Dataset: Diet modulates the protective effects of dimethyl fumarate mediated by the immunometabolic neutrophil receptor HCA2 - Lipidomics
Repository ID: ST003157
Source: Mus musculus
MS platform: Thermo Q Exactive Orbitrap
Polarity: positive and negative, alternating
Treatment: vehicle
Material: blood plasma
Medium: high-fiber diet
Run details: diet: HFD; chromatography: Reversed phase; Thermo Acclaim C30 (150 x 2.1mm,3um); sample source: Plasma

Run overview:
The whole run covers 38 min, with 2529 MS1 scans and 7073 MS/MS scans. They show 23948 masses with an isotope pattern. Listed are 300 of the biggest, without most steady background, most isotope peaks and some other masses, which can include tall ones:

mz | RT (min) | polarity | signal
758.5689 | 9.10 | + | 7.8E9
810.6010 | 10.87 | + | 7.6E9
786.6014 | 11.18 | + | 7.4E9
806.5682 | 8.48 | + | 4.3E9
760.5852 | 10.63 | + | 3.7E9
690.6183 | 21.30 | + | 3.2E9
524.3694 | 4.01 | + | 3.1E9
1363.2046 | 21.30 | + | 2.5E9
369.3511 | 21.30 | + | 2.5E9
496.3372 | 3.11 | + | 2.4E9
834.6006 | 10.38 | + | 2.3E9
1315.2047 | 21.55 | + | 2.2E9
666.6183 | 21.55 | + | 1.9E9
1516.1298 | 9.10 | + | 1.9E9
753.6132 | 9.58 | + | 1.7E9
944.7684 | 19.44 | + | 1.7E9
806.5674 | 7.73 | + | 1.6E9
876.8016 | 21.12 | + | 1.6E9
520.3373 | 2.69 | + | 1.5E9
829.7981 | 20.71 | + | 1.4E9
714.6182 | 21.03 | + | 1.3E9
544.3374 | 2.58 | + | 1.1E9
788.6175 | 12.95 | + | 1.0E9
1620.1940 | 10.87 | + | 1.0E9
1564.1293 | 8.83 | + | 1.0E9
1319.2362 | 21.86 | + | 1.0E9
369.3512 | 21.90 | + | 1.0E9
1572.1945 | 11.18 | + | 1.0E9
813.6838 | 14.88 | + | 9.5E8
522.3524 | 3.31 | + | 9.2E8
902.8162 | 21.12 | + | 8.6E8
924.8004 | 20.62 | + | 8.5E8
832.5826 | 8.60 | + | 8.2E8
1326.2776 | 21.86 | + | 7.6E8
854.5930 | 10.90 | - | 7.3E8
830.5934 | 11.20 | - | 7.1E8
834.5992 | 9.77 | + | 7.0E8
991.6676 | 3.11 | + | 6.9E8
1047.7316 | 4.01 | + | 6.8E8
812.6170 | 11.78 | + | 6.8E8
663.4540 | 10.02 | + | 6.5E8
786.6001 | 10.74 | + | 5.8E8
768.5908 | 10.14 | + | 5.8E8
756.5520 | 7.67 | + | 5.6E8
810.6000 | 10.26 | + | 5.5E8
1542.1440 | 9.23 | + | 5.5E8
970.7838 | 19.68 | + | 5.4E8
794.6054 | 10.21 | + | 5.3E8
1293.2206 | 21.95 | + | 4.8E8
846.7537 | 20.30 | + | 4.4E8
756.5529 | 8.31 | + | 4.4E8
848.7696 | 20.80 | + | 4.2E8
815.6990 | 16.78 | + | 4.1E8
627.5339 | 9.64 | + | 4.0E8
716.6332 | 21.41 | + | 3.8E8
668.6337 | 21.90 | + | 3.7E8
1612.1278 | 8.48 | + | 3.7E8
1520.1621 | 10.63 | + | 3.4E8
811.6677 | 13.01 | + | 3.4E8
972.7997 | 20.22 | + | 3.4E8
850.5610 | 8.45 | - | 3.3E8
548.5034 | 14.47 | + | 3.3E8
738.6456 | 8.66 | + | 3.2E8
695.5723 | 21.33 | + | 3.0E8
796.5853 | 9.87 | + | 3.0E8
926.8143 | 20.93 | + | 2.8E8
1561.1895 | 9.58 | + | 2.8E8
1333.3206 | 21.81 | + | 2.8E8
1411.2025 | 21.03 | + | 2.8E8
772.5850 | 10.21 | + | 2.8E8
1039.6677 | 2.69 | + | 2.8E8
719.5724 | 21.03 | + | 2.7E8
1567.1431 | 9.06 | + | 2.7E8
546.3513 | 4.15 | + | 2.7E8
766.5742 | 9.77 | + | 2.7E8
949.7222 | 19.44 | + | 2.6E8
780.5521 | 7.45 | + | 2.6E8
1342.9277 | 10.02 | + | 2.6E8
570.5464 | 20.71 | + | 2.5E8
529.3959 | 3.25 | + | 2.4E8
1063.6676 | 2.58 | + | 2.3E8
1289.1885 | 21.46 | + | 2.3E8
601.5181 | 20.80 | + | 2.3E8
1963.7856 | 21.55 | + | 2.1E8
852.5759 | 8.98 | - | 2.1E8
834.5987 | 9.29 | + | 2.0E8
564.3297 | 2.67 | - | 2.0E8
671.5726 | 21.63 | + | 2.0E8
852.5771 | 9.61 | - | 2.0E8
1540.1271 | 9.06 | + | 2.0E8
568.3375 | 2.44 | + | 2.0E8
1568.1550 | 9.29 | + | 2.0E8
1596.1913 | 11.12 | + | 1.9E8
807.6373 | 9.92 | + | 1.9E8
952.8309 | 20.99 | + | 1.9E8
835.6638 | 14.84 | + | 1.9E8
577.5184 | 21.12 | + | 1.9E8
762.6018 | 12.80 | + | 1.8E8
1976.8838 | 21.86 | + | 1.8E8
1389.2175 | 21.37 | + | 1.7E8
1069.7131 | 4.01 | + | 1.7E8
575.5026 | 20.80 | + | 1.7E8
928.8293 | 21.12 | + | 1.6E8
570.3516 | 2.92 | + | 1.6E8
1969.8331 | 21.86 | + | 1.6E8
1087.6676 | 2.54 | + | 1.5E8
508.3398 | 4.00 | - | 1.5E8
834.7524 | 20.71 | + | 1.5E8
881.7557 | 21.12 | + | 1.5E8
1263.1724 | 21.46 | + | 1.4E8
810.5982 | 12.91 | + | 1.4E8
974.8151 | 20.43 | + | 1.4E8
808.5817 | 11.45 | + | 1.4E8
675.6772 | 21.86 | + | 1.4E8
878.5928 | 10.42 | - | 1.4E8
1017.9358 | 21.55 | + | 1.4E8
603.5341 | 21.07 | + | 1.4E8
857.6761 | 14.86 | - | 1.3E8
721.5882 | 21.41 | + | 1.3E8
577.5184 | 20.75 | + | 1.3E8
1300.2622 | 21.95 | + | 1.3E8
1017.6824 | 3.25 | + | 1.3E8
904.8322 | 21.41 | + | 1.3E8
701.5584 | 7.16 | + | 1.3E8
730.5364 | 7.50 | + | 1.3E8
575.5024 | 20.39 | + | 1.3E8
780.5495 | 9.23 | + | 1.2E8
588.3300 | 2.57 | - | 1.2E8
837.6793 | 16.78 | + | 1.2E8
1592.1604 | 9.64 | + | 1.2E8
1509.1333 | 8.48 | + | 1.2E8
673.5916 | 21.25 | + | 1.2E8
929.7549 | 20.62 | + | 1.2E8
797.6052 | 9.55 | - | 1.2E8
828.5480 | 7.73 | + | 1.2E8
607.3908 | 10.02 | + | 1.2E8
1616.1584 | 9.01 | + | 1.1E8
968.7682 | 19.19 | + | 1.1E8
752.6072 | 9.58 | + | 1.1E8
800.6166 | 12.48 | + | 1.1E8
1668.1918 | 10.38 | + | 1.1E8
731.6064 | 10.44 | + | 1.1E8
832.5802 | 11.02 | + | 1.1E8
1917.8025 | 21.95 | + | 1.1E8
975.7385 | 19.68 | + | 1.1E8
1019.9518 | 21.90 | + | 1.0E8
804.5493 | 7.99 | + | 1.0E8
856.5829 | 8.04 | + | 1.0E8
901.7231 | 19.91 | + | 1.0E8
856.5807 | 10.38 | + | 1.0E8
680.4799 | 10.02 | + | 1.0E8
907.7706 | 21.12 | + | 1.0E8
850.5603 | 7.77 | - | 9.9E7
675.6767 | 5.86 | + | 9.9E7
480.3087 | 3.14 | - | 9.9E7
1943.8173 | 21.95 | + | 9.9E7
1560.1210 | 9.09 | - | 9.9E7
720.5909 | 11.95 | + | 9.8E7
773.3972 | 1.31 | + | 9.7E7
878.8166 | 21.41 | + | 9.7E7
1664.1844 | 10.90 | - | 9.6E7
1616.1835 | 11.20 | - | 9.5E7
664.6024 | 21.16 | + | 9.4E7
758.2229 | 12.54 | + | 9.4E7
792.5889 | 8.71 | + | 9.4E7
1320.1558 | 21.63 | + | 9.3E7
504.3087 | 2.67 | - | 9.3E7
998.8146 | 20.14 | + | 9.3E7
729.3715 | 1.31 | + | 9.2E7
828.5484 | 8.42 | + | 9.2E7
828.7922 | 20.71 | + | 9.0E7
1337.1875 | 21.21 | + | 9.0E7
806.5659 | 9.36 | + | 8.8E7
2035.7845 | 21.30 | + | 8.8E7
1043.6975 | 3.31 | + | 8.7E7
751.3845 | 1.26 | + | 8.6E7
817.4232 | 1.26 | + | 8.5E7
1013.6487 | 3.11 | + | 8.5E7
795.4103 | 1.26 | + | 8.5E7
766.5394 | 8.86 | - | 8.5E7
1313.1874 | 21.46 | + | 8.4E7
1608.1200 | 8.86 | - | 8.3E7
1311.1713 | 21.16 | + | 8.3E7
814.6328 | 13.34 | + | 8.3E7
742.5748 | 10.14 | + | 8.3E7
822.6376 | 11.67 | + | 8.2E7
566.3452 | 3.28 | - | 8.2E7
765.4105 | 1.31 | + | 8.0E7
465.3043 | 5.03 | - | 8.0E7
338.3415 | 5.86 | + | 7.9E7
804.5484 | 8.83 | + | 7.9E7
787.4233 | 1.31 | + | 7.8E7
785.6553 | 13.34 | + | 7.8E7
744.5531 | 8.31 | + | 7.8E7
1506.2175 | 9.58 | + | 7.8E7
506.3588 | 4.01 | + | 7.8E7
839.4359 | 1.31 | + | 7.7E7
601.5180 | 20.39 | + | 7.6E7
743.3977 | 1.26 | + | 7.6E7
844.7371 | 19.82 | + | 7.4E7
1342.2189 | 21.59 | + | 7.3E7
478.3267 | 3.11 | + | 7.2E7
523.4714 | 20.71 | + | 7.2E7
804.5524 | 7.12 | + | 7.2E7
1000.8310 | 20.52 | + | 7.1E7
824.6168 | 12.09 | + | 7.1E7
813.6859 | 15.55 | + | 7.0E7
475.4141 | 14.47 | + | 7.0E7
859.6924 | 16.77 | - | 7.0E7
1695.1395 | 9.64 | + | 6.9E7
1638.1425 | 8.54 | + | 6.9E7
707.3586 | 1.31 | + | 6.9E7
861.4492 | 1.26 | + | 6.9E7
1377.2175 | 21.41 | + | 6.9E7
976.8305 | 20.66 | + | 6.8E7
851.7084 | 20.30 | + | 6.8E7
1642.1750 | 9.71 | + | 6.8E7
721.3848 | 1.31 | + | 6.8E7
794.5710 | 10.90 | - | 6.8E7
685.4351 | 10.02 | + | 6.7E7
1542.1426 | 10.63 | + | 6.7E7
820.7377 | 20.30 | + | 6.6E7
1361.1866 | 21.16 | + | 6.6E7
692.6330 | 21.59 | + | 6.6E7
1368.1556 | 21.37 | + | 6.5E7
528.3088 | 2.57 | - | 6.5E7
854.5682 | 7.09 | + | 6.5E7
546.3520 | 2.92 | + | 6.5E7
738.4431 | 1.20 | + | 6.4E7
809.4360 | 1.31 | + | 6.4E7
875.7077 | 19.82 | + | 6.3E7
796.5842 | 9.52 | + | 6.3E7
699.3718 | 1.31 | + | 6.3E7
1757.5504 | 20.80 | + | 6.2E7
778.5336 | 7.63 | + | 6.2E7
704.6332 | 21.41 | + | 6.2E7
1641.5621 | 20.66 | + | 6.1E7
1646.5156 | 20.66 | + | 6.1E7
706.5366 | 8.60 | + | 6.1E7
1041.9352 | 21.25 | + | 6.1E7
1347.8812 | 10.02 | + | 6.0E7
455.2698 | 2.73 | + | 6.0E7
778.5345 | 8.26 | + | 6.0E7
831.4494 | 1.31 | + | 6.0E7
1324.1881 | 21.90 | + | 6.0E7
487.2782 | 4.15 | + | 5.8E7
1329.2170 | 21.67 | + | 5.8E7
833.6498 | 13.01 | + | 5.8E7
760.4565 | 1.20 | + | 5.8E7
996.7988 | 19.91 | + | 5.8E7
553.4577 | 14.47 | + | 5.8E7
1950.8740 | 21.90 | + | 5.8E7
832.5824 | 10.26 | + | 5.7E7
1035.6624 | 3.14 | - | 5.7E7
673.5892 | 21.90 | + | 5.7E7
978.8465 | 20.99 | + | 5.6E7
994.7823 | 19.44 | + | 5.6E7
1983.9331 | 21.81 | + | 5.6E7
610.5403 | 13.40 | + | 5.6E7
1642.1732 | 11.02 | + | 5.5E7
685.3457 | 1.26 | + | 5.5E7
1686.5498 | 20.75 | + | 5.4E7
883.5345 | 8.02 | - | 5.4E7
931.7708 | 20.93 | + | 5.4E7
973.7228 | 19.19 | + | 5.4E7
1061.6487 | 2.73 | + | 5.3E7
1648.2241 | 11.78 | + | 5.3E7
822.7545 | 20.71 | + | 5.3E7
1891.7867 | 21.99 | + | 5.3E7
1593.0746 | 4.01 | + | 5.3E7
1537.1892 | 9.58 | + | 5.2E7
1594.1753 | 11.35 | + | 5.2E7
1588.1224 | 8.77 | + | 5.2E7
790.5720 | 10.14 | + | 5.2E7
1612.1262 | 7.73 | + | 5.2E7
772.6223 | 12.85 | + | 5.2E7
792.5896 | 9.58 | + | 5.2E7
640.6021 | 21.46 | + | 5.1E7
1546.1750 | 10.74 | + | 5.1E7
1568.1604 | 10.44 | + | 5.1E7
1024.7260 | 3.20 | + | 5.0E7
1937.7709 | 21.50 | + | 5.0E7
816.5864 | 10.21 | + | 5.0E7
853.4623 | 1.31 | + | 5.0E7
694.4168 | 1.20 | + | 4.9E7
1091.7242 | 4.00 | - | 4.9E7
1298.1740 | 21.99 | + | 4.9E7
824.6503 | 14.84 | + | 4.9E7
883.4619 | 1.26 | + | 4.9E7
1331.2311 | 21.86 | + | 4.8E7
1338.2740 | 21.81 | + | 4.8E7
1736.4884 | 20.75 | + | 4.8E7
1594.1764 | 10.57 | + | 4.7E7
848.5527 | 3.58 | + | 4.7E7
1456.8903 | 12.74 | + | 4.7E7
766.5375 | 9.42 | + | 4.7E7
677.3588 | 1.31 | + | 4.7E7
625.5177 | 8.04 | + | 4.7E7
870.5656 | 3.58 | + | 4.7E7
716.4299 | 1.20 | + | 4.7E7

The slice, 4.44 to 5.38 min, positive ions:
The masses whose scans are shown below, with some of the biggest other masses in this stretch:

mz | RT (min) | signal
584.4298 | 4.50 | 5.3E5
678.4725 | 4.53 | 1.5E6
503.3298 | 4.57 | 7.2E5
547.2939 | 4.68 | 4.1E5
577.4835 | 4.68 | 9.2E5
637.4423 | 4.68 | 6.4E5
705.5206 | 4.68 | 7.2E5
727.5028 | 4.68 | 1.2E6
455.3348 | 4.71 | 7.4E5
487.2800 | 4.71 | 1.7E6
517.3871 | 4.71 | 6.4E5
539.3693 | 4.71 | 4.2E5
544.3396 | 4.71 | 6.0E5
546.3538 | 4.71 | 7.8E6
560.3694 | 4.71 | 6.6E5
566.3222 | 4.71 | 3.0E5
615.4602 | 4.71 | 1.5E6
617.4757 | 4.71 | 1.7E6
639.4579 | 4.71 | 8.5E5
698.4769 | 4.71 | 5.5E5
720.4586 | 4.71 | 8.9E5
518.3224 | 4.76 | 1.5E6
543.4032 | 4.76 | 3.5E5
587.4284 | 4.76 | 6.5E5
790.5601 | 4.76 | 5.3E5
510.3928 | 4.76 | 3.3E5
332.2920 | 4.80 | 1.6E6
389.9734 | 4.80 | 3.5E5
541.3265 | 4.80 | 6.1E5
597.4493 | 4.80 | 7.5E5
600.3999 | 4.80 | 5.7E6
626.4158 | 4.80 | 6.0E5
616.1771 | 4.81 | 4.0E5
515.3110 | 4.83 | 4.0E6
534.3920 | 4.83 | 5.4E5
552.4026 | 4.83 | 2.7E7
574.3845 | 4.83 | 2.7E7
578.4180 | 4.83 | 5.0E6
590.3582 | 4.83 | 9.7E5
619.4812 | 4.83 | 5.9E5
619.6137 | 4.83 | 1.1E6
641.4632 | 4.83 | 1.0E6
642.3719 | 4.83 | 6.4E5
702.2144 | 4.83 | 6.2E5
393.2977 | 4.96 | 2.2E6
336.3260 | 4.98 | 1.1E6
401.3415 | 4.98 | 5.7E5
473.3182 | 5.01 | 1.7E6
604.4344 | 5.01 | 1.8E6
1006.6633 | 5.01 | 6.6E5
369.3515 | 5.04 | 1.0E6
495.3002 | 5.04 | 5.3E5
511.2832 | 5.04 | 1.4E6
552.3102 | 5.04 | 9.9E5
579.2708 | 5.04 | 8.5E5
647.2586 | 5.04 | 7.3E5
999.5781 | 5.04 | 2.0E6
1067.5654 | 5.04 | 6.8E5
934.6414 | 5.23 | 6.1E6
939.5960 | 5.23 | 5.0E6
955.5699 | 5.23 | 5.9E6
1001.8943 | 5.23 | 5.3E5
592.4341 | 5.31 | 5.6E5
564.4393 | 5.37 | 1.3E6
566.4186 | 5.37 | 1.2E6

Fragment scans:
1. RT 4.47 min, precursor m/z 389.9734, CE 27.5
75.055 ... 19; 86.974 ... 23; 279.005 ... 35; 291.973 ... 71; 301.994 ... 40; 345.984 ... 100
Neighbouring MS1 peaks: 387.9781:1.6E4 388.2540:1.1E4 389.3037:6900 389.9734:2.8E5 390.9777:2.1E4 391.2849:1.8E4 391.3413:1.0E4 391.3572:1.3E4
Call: Reads as inorganic or metal-containing ion. (p = 0.80)

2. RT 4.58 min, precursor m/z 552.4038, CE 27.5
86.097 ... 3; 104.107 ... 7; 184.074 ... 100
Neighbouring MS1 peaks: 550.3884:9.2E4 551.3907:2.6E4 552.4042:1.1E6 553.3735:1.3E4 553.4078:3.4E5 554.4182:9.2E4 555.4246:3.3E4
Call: lysophosphatidylcholine; LPC 20:0; C28H58NO7P; [M+H]+. The spectrum gives chain length, not branching or attachment site.
Peaks: 184.074: C5H15NO4P+ | 104.107: C5H14NO+

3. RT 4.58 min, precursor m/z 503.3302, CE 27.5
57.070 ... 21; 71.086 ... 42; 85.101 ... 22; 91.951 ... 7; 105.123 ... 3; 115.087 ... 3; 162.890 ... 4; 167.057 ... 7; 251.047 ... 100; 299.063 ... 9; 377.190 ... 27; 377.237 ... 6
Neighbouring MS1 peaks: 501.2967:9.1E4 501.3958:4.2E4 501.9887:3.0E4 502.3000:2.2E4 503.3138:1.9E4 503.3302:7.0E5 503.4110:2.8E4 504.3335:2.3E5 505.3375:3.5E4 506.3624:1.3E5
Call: Ion C30H48O4P+, likely [M+H]+ of C30H47O4P; structure open. (p = 0.75). Likely class: Organic phosphoric acids and derivatives.
Peaks: 377.190: C21H30O4P+ | 251.047: C12H12O4P+ | 85.101: C6H13+ | 71.086: C5H11+ | 57.070: C4H9+
Ranked candidates for C30H47O4P [M+H]+: bis(4-nonylphenyl) hydrogen phosphate, CCCCCCCCCc1ccc(OP(=O)(O)Oc2ccc(CCCCCCCCC)cc2)cc1 (0.23) | CC(C)CCCCCCc1ccc(OP(=O)(O)Oc2ccc(CCCCCCC(C)C)cc2)cc1 (in silico) (0.05) | other (0.72)

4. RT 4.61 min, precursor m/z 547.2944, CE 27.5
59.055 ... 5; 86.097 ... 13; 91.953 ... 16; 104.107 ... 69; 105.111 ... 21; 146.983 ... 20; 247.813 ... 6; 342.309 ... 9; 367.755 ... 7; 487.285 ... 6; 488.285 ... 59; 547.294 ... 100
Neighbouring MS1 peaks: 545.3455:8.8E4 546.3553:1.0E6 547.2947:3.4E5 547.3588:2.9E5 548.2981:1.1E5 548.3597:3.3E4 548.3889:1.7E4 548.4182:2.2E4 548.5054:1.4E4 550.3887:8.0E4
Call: Fragments with one fitting formula: 104.107 C5H14NO+, 86.097 C5H12N+. Commonly read as 104.107 (choline), 86.097 (leucine or isoleucine immonium), though other structures fit.

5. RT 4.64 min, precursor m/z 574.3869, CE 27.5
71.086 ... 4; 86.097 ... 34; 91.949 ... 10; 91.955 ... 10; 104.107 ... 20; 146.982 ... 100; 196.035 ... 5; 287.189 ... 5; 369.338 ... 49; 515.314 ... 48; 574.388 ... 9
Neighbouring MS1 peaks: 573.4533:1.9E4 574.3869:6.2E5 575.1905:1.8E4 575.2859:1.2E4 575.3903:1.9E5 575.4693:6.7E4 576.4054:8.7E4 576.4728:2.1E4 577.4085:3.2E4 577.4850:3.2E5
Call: Comes out with scan 2, and the two masses fit one molecule, C28H58NO7P, as [M+H]+ there and [M+Na]+ here. That would make the ion C28H58NNaO7P+.
Peaks: 574.388: C28H58NNaO7P+ precursor | 515.314: C25H49NaO7P+ (C3H9N lost) | 369.338: C23H45O3+ | 196.035: C3H12NNaO5P+ | 146.982: C2H5NaO4P+ | 104.107: C5H14NO+ | 86.097: C5H12N+ | 71.086: C5H11+
Ranked candidates for C28H58NO7P [M+Na]+: CC(C)CCCCCCCCCCCCCC(C)CC(=O)OCC(O)COP(=O)([O-])OCC[N+](C)(C)C (0.25) | CCCCCCCCCCCCCCCCOC(C)(C)C(COP(=O)([O-])OCC[N+](C)(C)C)OC(C)=O (0.08) | other (0.67)

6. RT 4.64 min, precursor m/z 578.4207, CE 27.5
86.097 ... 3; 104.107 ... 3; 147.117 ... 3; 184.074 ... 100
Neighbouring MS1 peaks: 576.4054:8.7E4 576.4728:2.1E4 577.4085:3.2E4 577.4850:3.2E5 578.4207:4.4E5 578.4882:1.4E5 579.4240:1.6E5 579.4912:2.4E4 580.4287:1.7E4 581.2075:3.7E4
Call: Fragments are those of a lysophosphatidylcholine. Mass fits LPC 22:1, C30H60NO7P, as [M+H]+. The chain is known only by its carbons and double bonds.
Peaks: 184.074: C5H15NO4P+

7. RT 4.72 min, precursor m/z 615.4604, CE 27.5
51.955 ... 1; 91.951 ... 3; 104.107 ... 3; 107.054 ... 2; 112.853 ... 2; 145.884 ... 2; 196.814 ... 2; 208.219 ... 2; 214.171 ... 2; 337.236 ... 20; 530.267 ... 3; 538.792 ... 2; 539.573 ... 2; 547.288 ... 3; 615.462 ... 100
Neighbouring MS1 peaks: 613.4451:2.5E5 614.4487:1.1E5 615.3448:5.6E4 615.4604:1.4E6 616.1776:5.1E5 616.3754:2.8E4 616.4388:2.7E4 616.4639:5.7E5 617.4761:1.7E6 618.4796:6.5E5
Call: Tentative composition C36H64NaO6+. This scan alone may not settle the call. (p = 0.77)

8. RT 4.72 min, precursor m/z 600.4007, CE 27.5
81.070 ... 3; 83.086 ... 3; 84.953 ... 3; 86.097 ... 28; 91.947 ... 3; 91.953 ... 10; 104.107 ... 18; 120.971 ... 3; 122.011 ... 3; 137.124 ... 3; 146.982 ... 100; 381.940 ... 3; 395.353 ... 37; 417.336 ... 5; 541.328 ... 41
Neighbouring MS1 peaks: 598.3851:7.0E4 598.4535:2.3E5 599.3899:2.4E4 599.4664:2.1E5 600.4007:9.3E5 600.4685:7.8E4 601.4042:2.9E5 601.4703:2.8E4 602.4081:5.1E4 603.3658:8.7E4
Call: Comes out with scan 6, and the two masses fit one molecule, C30H60NO7P, as [M+H]+ there and [M+Na]+ here. So this ion is probably C30H60NNaO7P+.
Peaks: 541.328: C27H51NaO7P+ (C3H9N lost) | 146.982: C2H5NaO4P+ | 104.107: C5H14NO+ | 86.097: C5H12N+

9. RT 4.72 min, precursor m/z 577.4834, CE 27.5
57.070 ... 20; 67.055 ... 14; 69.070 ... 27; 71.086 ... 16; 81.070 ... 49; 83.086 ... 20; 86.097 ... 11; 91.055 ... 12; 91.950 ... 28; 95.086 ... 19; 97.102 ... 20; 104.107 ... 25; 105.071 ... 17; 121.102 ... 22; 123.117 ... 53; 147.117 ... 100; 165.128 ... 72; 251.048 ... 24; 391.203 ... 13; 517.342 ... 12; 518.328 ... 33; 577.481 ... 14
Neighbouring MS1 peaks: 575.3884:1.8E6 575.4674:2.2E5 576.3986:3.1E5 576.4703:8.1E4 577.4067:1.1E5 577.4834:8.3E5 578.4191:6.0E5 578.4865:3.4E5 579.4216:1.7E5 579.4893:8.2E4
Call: Fragments with one fitting formula: 147.117 C11H15+, 123.117 C9H15+, 121.102 C9H13+, 105.071 C8H9+, 104.107 C5H14NO+, 97.102 C7H13+, 95.086 C7H11+, 91.055 C7H7+, 86.097 C5H12N+, 83.086 C6H11+, 81.070 C6H9+, 71.086 C5H11+, 69.070 C5H9+, 67.055 C5H7+, 57.070 C4H9+. Commonly read as 104.107 (choline), though other structures fit.

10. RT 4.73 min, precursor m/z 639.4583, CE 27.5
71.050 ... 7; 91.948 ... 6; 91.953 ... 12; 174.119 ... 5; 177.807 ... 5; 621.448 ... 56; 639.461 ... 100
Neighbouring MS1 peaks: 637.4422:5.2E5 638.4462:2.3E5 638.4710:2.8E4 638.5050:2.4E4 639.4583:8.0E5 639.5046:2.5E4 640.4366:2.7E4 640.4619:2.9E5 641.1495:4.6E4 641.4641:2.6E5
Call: Precursor loses H2O to 621.448. Fragments with one fitting formula: 71.050 C4H7O+.

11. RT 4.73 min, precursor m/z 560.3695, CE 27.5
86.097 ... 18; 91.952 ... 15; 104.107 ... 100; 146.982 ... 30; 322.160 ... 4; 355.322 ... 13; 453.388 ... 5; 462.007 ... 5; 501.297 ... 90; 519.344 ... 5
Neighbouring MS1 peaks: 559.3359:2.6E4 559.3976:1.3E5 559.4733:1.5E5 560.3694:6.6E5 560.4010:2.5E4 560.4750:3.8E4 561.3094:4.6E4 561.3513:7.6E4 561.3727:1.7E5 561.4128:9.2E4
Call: Likely the lipid LPC 19:0 (C27H56NO7P, [M+Na]+). (p = 0.88).
Peaks: 501.297: C24H47NaO7P+ (C3H9N lost) | 355.322: C22H43O3+ | 146.982: C2H5NaO4P+ | 104.107: C5H14NO+ | 86.097: C5H12N+

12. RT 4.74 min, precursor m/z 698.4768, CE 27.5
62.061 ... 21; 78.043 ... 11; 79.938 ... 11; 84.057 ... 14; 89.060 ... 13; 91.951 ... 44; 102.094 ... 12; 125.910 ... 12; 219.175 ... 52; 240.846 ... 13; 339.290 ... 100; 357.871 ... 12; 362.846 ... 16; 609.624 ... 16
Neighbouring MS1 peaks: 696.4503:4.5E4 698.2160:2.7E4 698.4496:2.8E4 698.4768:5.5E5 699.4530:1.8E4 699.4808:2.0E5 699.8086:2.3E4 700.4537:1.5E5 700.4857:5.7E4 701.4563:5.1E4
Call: Fragments with one fitting formula: 89.060 C4H9O2+, 62.061 C2H8NO+.

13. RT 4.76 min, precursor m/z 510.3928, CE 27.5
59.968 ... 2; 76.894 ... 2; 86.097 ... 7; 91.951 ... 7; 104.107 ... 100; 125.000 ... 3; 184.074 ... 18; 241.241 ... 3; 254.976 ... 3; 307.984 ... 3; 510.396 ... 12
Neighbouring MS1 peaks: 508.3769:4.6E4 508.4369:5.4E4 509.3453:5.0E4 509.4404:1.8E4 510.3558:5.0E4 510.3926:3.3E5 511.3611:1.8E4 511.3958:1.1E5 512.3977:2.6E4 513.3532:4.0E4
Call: Likely the lipid LPC O-18:0 (C26H56NO6P, [M+H]+). (p = 0.75).
Peaks: 510.396: C26H57NO6P+ precursor | 184.074: C5H15NO4P+ | 104.107: C5H14NO+ | 86.097: C5H12N+

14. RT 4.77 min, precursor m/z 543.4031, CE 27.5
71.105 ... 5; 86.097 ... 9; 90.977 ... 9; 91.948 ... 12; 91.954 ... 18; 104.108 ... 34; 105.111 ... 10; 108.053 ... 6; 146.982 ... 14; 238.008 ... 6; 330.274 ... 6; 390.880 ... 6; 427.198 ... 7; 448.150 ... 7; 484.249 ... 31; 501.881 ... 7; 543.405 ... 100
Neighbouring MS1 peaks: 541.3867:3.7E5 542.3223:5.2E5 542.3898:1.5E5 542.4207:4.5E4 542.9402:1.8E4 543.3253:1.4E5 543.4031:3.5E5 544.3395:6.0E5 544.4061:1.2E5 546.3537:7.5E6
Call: Fragments with one fitting formula: 104.108 C5H14NO+, 86.097 C5H12N+. Commonly read as 104.108 (choline), 86.097 (leucine or isoleucine immonium), though other structures fit.

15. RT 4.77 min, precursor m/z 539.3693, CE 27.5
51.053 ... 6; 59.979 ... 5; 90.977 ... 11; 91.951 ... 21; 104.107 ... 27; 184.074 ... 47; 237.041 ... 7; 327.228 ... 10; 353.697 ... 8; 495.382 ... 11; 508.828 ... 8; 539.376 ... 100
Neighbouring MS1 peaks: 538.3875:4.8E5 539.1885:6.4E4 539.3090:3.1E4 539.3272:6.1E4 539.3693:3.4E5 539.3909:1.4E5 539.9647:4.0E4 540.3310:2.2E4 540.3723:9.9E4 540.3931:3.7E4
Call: Precursor loses CO2 to 495.382. Fragments with one fitting formula: 104.107 C5H14NO+. Commonly read as 104.107 (choline), though other structures fit.

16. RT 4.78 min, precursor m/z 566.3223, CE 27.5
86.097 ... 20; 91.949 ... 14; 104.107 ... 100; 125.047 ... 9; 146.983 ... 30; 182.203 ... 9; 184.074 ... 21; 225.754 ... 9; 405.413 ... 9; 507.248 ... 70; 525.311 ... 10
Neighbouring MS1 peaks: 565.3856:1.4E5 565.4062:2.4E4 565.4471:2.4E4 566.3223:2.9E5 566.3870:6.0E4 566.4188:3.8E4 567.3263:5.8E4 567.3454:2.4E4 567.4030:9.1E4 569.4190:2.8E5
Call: A weak lead: LPC 20:4, C28H50NO7P, [M+Na]+. (p = 0.52).
Peaks: 507.248: C25H41NaO7P+ (C3H9N lost) | 146.983: C2H5NaO4P+ | 104.107: C5H14NO+ | 86.097: C5H12N+

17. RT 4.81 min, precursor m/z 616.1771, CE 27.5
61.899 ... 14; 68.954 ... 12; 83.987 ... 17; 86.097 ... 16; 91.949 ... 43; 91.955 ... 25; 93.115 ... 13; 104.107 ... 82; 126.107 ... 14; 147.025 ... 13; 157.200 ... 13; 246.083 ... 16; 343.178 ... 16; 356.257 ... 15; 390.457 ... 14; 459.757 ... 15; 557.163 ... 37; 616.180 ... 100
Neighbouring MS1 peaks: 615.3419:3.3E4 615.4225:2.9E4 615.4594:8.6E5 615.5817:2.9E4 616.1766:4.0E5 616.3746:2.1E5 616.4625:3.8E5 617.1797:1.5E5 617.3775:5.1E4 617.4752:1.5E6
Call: Fragments with one fitting formula: 104.107 C5H14NO+, 86.097 C5H12N+. Commonly read as 104.107 (choline), 86.097 (leucine or isoleucine immonium), though other structures fit. The spectrum may be mixed.

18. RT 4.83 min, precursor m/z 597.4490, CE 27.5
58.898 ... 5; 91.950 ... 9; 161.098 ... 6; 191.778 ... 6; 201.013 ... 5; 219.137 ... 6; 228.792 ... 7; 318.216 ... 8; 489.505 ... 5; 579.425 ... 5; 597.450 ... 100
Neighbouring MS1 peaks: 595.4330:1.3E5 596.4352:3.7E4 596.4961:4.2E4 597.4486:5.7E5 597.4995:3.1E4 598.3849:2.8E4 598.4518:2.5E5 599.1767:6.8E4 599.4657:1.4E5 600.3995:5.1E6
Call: Tentative composition C36H62NaO5+. This ion alone may not settle the call.

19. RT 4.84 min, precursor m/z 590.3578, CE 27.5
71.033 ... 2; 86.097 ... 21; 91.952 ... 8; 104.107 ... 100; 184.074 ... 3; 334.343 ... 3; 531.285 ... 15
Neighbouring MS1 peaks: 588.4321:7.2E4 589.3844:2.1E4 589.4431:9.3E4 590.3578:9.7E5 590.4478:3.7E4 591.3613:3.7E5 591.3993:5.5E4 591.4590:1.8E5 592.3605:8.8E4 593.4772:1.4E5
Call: This mass peaks at the same time as that of scan 2, and together they fit one molecule, C28H58NO7P, as [M+H]+ there and [M+K]+ here. Likely the lipid PC O-20:0 (C28H58NO7P, [M+K]+). This ion alone may not settle the call. (p = 0.78).
Peaks: 531.285: C25H49KO7P+ (C3H9N lost) | 104.107: C5H14NO+ | 86.097: C5H12N+

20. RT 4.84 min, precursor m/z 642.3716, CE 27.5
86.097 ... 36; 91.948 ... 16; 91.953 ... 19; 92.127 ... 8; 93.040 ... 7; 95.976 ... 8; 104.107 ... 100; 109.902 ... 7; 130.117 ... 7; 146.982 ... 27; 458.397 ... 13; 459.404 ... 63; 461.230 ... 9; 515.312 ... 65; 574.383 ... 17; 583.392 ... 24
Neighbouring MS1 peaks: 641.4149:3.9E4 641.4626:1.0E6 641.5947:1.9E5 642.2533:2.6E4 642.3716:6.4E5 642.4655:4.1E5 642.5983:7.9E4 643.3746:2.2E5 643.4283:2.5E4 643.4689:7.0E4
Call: Fragments with one fitting formula: 104.107 C5H14NO+, 86.097 C5H12N+. Commonly read as 104.107 (choline), 86.097 (leucine or isoleucine immonium), though other structures fit.

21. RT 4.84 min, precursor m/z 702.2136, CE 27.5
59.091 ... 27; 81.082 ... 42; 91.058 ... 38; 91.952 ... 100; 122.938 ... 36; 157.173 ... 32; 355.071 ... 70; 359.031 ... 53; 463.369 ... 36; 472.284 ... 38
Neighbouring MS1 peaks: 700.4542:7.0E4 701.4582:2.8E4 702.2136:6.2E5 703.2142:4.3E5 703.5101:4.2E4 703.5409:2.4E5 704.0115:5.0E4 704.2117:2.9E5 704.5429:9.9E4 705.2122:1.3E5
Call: Reads as siloxane background ion. This scan alone may not settle the call. (p = 0.93)

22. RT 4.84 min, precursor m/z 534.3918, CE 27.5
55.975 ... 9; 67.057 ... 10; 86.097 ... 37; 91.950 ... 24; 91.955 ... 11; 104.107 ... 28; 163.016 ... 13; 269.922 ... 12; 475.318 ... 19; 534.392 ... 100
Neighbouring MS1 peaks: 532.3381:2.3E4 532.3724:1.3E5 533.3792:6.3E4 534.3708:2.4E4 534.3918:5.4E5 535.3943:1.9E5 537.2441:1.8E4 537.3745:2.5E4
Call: Tentative composition C28H57NO6P+. This ion alone may not settle the call. (p = 0.75).
Peaks: 534.392: C28H57NO6P+ precursor | 475.318: C25H48O6P+ (C3H9N lost) | 163.016: C5H8O4P+ | 104.107: C5H14NO+ | 86.097: C5H12N+

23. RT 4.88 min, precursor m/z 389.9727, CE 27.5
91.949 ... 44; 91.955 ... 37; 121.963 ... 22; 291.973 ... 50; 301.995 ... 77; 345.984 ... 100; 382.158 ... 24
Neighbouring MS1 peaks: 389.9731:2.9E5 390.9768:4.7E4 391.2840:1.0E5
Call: Reads as inorganic or metal-containing ion. (p = 0.80)

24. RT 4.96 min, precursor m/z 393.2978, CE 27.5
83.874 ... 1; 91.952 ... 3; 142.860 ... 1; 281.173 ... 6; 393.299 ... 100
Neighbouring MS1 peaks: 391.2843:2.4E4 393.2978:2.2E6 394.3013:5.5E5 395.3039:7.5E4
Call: Tentative composition C22H42NaO4+. (p = 0.52).
Peaks: 393.299: C22H42NaO4+ precursor | 281.173: C14H26NaO4+
Ranked candidates for C22H42O4 [M+Na]+: Dioctyl adipate, CCCCCCCCOC(=O)CCCCC(=O)OCCCCCCCC (0.33) | Di(2-ethylhexyl) adipate, CCCCC(CC)COC(=O)CCCCC(=O)OCC(CC)CCCC (0.04) | other (0.63)

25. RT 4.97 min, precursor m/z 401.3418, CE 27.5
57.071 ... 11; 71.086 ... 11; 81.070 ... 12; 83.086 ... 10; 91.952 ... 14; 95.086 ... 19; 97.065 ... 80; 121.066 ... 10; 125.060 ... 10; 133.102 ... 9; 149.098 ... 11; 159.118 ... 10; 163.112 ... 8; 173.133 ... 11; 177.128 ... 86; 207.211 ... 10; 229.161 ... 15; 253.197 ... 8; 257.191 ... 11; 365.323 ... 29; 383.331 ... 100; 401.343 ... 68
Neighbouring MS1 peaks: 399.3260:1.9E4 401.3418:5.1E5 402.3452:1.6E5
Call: Ion C27H45O2+, likely [M+H]+ of C27H44O2; structure open. (p = 0.94). Likely class: Steroids and steroid derivatives.
Peaks: 401.343: C27H45O2+ precursor | 383.331: C27H43O+ (H2O lost) | 365.323: C27H41+ (2 H2O lost) | 257.191: C18H25O+ | 229.161: C16H21O+ | 207.211: C15H27+ | 177.128: C12H17O+ | 173.133: C13H17+ | 163.112: C11H15O+ | 159.118: C12H15+ | 149.098: C10H13O+ | 133.102: C10H13+ | 125.060: C7H9O2+ | 121.066: C8H9O+ | 97.065: C6H9O+ | 95.086: C7H11+ | 83.086: C6H11+ | 81.070: C6H9+ | 71.086: C5H11+ | 57.071: C4H9+

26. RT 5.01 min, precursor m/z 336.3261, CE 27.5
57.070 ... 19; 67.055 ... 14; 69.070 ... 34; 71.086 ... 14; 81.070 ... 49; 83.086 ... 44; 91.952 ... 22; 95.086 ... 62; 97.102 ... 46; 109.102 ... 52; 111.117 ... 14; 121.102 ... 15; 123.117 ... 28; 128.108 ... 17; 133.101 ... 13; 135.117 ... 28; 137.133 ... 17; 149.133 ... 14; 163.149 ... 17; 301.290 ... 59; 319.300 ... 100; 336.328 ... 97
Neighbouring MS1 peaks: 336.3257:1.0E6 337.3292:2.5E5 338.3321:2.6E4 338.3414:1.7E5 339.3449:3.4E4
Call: A weak lead: FA 22:2 amide, C22H41NO, [M+H]+. (p = 0.75).
Peaks: 336.328: C22H42NO+ precursor | 319.300: C22H39O+ (NH3 lost) | 301.290: C22H37+ (H2O + NH3 lost) | 163.149: C12H19+ | 149.133: C11H17+ | 137.133: C10H17+ | 135.117: C10H15+ | 133.101: C10H13+ | 128.108: C7H14NO+ | 123.117: C9H15+ | 121.102: C9H13+ | 111.117: C8H15+ | 109.102: C8H13+ | 97.102: C7H13+ | 95.086: C7H11+ | 83.086: C6H11+ | 81.070: C6H9+ | 71.086: C5H11+ | 69.070: C5H9+ | 67.055: C5H7+ | 57.070: C4H9+

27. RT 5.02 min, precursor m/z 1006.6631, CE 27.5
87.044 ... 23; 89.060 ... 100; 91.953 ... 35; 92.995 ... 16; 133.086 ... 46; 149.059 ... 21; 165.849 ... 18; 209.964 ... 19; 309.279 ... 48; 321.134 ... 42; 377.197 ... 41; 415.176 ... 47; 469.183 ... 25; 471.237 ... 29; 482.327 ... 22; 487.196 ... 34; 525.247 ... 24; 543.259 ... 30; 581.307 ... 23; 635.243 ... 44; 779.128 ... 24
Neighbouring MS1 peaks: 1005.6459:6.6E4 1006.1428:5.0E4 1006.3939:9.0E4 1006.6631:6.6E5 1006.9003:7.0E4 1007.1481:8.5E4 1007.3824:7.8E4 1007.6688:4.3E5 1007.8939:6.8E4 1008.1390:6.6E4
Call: Fragments with one fitting formula: 89.060 C4H9O2+, 87.044 C4H7O2+. Commonly read as 89.060 (polyethylene glycol unit), though other structures fit.

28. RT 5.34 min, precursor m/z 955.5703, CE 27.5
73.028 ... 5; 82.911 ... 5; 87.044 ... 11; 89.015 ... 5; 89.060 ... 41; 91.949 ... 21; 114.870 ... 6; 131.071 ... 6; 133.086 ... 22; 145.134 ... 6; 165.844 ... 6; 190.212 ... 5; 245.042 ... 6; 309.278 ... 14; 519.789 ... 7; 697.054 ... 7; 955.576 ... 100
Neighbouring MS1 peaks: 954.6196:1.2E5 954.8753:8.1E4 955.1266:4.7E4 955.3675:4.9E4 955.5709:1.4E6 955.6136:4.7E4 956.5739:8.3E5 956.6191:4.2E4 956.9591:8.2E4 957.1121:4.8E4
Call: [M+K]+ of C56H84O10; best candidate, uncertain: CC(C)(C)c1cc(CCC(=O)OCC(CO)(COC(=O)CCc2cc(C(C)(C)C)c(O)c(C(C)(C)C)c2)COC(=O)CCc2cc(C(C)(C)C)c(O)c(C(C)(C)C)c2)cc(C(C)(C)C)c1O. This ion alone may not settle the call. (p = 0.64).
Peaks: 955.576: C56H84KO10+ precursor | 309.278: C20H37O2+ | 245.042: C8H14KO6+ | 131.071: C6H11O3+ | 87.044: C4H7O2+ | 73.028: C3H5O2+

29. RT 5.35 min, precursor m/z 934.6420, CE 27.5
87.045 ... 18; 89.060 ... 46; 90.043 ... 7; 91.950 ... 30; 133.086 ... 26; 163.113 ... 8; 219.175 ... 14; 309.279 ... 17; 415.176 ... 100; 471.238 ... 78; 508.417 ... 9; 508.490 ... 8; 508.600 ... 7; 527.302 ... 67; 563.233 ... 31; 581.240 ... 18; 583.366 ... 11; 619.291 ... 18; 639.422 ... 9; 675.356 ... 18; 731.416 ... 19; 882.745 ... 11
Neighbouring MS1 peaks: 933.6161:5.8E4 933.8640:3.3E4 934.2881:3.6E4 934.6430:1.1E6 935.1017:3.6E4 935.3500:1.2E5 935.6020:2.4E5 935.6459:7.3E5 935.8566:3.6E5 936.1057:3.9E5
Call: Comes out with scan 28, and together they fit one molecule, C56H84O10, as [M+K]+ there and [M+NH4]+ here. [M+NH4]+ of C56H84O10; best candidate, uncertain: CC(C)(C)c1cc(CCC(=O)OCC(CO)(COC(=O)CCc2cc(C(C)(C)C)c(O)c(C(C)(C)C)c2)COC(=O)CCc2cc(C(C)(C)C)c(O)c(C(C)(C)C)c2)cc(C(C)(C)C)c1O. This scan alone may not settle the call. (p = 0.64).
Peaks: 583.366: C35H51O7+ | 581.240: C32H37O10+ | 527.302: C31H43O7+ | 508.490: C36H62N+ | 508.417: C34H54NO2+ | 471.238: C27H35O7+ | 415.176: C23H27O7+ | 309.279: C20H37O2+ | 219.175: C15H23O+ | 163.113: C11H15O+ | 87.045: C4H7O2+
Ranked candidates for C56H84O10 [M+NH4]+: CC(C)(C)c1cc(CCC(=O)OCC(CO)(COC(=O)CCc2cc(C(C)(C)C)c(O)c(C(C)(C)C)c2)COC(=O)CCc2cc(C(C)(C)C)c(O)c(C(C)(C)C)c2)cc(C(C)(C)C)c1O (0.64) | other (0.36)

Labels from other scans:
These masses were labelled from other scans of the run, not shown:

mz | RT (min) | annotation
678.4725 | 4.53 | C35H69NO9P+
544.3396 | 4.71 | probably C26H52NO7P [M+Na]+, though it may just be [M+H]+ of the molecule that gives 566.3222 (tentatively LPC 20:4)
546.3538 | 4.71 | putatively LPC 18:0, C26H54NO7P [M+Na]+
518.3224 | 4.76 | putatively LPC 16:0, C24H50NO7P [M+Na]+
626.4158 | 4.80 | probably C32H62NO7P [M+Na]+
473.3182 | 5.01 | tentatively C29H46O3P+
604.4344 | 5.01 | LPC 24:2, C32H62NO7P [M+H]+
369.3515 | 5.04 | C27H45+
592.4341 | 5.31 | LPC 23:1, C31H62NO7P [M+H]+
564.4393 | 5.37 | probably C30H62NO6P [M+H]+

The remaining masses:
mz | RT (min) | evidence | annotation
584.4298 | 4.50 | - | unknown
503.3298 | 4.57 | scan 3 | probably C30H47O4P [M+H]+
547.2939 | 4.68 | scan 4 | unknown
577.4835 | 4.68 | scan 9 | unknown
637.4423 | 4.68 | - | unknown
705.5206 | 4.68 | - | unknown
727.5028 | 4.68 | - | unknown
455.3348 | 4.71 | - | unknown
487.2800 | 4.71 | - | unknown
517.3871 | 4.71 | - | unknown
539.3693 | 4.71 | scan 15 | unknown
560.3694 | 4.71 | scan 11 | likely LPC 19:0, C27H56NO7P [M+Na]+
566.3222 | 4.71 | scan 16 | tentatively LPC 20:4, C28H50NO7P [M+Na]+
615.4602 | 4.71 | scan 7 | tentatively C36H64NaO6+
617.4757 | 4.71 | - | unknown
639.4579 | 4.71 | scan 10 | unknown
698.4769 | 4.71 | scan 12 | unknown
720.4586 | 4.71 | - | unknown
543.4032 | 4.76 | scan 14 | unknown
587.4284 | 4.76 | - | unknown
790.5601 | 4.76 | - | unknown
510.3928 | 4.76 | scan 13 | likely LPC O-18:0, C26H56NO6P [M+H]+
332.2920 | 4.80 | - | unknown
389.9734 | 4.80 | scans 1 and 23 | probably an inorganic or metal-containing ion
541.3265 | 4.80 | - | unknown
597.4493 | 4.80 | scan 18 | tentatively C36H62NaO5+
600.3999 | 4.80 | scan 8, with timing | probably [M+Na]+ of the molecule that gives 578.4180 (LPC 22:1)
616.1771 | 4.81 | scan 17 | unknown
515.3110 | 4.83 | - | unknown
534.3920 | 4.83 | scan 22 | tentatively C28H57NO6P+
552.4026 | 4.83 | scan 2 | LPC 20:0, C28H58NO7P [M+H]+
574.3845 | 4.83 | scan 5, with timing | probably [M+Na]+ of the molecule that gives 552.4026 (LPC 20:0)
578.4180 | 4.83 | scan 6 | LPC 22:1, C30H60NO7P [M+H]+
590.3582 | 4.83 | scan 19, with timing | probably [M+K]+ of the molecule that gives 552.4026 (LPC 20:0)
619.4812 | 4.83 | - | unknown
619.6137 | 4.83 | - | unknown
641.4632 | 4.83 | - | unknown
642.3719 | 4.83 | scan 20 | unknown
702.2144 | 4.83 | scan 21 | probably a siloxane background ion
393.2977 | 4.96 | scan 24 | tentatively C22H42NaO4+
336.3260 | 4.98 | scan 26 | tentatively FA 22:2 amide, C22H41NO [M+H]+, usually a lab contaminant
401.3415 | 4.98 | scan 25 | probably C27H44O2 [M+H]+
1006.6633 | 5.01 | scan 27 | unknown
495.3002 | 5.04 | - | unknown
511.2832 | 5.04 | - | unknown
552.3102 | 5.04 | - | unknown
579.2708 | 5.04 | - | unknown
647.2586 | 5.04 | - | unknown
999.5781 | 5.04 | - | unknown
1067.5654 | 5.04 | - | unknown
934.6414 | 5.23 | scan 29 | tentatively CC(C)(C)c1cc(CCC(=O)OCC(CO)(COC(=O)CCc2cc(C(C)(C)C)c(O)c(C(C)(C)C)c2)COC(=O)CCc2cc(C(C)(C)C)c(O)c(C(C)(C)C)c2)cc(C(C)(C)C)c1O, C56H84O10 [M+NH4]+, usually a lab contaminant
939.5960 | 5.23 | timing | probably [M+Na]+ of the molecule that gives 934.6414 (C56H84O10), usually a lab contaminant
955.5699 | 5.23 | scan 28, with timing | probably [M+K]+ of the molecule that gives 934.6414 (C56H84O10), usually a lab contaminant
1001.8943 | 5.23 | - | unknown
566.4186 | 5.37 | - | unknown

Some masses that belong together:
- At 4.83 min, 3 masses probably come from one molecule, LPC 20:0 (C28H58NO7P): 552.4026 [M+H]+, 574.3845 [M+Na]+ and 590.3582 [M+K]+.
- At 4.83 min, 2 masses probably come from one molecule, LPC 22:1 (C30H60NO7P): 578.4180 [M+H]+ and 600.3999 [M+Na]+.
- At 5.23 min, 3 masses probably come from one molecule, tentatively CC(C)(C)c1cc(CCC(=O)OCC(CO)(COC(=O)CCc2cc(C(C)(C)C)c(O)c(C(C)(C)C)c2)COC(=O)CCc2cc(C(C)(C)C)c(O)c(C(C)(C)C)c2)cc(C(C)(C)C)c1O (C56H84O10), usually a lab contaminant: 934.6414 [M+NH4]+, 939.5960 [M+Na]+ and 955.5699 [M+K]+.